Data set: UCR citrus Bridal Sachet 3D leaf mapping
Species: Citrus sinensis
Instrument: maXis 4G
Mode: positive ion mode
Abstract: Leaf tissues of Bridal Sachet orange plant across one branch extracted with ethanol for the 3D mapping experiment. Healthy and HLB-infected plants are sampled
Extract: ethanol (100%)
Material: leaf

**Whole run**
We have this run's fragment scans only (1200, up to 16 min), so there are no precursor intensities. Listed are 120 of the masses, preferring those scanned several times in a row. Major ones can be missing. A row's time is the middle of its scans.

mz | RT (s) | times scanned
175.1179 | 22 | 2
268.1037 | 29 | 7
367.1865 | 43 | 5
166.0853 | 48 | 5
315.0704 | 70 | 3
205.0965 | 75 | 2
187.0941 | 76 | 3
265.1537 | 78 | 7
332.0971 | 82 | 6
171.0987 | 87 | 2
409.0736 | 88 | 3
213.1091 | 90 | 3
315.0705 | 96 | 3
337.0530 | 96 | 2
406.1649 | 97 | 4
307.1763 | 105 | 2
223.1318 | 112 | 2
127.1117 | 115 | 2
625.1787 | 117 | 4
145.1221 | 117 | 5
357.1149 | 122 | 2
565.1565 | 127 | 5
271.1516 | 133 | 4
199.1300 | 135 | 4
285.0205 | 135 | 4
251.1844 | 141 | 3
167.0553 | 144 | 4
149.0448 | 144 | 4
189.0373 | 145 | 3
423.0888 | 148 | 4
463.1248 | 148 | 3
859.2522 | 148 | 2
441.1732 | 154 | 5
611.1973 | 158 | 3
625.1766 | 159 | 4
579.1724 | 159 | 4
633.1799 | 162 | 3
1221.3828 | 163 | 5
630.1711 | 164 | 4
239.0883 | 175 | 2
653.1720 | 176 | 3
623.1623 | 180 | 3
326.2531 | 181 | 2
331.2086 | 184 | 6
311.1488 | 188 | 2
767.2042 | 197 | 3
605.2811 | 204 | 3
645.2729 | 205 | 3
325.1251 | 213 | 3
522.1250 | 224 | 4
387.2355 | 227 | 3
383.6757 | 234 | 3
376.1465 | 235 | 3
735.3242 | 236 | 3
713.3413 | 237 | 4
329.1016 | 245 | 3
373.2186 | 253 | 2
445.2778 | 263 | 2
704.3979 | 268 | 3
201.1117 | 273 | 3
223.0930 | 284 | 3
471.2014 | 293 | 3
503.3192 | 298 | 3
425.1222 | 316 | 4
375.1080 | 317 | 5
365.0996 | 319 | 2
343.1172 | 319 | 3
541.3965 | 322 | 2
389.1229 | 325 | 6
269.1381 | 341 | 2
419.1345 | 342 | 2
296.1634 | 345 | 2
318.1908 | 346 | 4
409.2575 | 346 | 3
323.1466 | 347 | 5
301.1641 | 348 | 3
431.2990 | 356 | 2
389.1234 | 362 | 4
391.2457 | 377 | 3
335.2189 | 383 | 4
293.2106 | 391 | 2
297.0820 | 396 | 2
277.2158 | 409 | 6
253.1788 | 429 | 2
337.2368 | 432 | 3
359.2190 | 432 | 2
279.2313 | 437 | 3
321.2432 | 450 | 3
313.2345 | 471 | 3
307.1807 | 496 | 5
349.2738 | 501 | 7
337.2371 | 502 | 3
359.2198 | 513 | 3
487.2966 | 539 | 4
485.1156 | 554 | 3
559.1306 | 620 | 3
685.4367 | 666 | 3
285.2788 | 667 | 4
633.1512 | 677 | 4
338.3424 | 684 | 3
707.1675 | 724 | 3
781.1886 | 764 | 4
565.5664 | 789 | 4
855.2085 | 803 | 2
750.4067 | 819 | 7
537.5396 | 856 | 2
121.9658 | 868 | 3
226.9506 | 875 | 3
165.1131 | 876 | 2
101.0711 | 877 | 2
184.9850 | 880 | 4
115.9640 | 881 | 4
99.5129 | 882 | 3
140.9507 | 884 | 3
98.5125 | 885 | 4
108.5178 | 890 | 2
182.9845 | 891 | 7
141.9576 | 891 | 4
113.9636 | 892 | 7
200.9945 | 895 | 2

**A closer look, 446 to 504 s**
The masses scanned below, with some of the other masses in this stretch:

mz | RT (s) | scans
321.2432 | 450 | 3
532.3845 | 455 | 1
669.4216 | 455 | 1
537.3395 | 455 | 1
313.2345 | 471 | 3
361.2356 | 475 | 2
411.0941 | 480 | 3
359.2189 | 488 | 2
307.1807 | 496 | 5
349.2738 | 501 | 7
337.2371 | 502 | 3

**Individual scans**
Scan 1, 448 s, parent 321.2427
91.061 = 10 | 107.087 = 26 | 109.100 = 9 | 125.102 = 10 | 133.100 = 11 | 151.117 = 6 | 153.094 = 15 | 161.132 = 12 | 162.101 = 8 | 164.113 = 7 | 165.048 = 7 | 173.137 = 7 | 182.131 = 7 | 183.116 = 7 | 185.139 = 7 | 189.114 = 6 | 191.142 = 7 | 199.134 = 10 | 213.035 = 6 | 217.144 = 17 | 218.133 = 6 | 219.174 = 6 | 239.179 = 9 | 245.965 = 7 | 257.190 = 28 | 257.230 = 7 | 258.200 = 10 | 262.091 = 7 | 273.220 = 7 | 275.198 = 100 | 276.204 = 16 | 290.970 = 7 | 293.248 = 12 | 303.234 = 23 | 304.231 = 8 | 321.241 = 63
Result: Ion formula C20H33O3+; adduct and structure open.
Fragment ions:
- 109.100 C8H13+
- 133.100 C10H13+ loss of C10H20O3
- 161.132 C12H17+ loss of C8H16O3
- 191.142 C13H19O+ loss of C7H14O2
- 199.134 C11H19O3+ loss of C9H14
- 219.174 C15H23O+ loss of C5H10O2
- 239.179 C18H23+
- 257.190 C18H25O+
- 273.220 C19H29O+ loss of CH4O2
- 275.198 C18H27O2+ loss of C2H6O
- 293.248 C19H33O2+ loss of CO
- 321.241 precursor

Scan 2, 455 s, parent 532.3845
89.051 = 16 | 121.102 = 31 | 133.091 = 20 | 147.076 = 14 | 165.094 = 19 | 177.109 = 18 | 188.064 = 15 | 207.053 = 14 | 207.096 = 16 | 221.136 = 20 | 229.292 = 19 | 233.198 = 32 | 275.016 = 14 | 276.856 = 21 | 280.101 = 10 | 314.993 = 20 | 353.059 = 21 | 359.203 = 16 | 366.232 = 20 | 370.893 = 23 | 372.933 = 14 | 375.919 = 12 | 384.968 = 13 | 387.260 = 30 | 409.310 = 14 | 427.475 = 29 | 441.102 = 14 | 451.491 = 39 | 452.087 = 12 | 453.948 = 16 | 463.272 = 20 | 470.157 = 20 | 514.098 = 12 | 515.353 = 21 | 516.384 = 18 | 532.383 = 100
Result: Ion formula C28H54NO8+; adduct and structure open. A better scan would help confirm this. Some main peaks are unassigned, so the spectrum may be mixed.

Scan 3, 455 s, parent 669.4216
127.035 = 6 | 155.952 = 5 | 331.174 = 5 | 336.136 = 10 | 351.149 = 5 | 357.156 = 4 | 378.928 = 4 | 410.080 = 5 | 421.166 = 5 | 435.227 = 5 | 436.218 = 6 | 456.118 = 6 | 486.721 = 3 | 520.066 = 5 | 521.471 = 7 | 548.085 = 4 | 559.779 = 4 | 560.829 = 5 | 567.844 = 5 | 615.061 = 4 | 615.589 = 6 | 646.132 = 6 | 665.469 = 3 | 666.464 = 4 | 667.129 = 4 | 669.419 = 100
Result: Ion formula probably C34H62NaO11+. Another ion of the same compound would help confirm this.

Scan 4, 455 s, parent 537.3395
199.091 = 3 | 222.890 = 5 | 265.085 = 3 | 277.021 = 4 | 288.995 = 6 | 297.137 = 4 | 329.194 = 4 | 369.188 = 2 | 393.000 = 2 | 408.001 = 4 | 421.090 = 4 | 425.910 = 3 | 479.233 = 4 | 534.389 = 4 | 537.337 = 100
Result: Ion formula probably C28H50NaO8+. Another ion of the same compound would help confirm this.

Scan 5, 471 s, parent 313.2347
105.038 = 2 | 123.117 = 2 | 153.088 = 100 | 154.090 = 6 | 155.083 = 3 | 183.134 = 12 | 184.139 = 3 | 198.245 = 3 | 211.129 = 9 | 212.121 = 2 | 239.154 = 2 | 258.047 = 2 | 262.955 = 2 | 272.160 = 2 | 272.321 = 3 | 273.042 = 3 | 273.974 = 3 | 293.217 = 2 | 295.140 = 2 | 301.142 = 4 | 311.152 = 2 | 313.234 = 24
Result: [M+Na]+ of C16H34O4; best candidate, uncertain: Luperox 101, CC(C)(C)OOC(C)(C)CCC(C)(C)OOC(C)(C)C. Another ion of the same compound would help confirm this.
Fragment ions:
- 153.088 C7H14NaO2+ loss of C9H20O2
- 183.134 C9H20NaO2+ loss of C7H14O2
- 211.129 C10H20NaO3+ loss of C6H14O
- 313.234 precursor

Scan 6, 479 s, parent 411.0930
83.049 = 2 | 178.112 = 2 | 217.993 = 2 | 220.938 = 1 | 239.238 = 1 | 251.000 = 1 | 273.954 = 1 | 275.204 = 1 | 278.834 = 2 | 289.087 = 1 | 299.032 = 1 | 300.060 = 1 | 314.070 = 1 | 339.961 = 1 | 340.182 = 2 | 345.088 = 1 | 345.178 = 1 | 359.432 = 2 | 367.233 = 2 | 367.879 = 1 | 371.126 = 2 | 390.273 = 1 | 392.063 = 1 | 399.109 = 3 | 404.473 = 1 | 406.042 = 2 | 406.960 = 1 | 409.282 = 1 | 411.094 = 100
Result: Ion formula probably C20H15F3N2NaO3+. Another ion of the same compound would help confirm this.

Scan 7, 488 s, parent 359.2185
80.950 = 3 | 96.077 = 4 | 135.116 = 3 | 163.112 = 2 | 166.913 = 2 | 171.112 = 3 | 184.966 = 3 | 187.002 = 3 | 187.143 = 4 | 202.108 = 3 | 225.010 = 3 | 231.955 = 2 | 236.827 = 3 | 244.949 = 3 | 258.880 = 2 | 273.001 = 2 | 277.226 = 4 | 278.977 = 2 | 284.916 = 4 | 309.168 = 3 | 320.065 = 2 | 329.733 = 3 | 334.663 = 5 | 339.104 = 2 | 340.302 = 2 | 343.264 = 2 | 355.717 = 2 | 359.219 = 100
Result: Ion formula probably C20H32NaO4+. A better scan would help confirm this.

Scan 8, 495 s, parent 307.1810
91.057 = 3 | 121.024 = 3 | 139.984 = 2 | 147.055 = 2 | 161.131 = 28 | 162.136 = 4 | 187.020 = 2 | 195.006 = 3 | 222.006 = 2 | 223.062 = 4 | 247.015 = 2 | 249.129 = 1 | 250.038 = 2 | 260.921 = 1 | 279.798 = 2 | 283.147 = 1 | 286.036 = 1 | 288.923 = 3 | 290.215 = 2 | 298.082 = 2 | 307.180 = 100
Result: Ion formula probably C20H23N2O+. Likely class: Diazanaphthalenes.
Fragment ions:
- 147.055 C8H7N2O+ loss of C12H16
- 161.131 C12H17+ loss of C8H6N2O
- 249.129 C18H17O+ loss of C2H6N2
- 307.180 precursor

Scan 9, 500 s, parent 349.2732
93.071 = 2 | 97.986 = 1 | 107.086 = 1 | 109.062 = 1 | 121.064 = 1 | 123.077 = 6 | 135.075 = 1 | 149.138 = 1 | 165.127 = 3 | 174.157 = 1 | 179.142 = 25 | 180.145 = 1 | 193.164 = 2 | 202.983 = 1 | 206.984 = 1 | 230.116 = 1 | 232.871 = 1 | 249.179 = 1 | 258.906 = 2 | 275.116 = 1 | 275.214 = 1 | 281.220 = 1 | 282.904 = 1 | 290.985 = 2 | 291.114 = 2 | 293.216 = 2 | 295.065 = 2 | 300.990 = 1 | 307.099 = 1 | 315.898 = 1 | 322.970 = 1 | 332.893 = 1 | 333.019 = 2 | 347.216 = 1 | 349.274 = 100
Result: Ion formula probably C22H37O3+.
Fragment ions:
- 93.071 C7H9+
- 107.086 C8H11+
- 121.064 C8H9O+
- 165.127 C11H17O+ loss of C11H20O2
- 179.142 C12H19O+ loss of C10H18O2
- 349.274 precursor
Structure candidates for C22H36O3 [M+H]+, most likely first:
- 12,15-Epoxy-13,14-dimethyleicosa-10,12,14-trienoic acid, CCCCCc1oc(C=CCCCCCCCCC(=O)O)c(C)c1C, p=0.14
- CCCC=Cc1oc(CCCCCCCCCCC(=O)O)c(C)c1C, p=0.08
- C=CC(=O)CCC1(C)C(C)CCC(C)(C)C1(C)CCOC(=O)C(=C)C, p=0.04
- not listed, p=0.74

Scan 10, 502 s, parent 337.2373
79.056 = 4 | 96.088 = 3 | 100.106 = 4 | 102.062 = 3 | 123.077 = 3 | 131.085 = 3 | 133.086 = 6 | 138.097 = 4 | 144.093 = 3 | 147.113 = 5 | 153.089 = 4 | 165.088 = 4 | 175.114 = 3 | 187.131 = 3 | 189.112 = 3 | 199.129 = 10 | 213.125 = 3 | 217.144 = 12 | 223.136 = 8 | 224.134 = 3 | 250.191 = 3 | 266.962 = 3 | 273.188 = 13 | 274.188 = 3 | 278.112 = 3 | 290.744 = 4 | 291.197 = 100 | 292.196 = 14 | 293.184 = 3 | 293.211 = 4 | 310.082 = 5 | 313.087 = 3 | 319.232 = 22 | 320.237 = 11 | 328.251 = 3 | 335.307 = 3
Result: Ion formula probably C20H33O4+.
Fragment ions:
- 153.089 C9H13O2+ loss of C11H20O2
- 217.144 C11H21O4+ loss of C9H12
- 291.197 C18H27O3+ loss of C2H6O
- 293.211 C18H29O3+ loss of C2H4O

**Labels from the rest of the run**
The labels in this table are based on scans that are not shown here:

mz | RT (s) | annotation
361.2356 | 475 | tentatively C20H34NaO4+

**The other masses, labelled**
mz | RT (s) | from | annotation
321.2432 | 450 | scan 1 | C20H33O3+
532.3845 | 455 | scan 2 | probably C28H54NO8+ (the spectrum may be mixed)
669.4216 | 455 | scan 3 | tentatively C34H62NaO11+
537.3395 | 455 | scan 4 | tentatively C28H50NaO8+
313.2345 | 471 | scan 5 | tentatively Luperox 101, C16H34O4 [M+Na]+, usually a lab contaminant
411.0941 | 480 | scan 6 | tentatively C20H15F3N2NaO3+
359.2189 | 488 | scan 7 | tentatively C20H32NaO4+
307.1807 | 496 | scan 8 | tentatively C20H23N2O+
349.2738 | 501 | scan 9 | tentatively C22H37O3+
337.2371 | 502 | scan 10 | tentatively C20H33O4+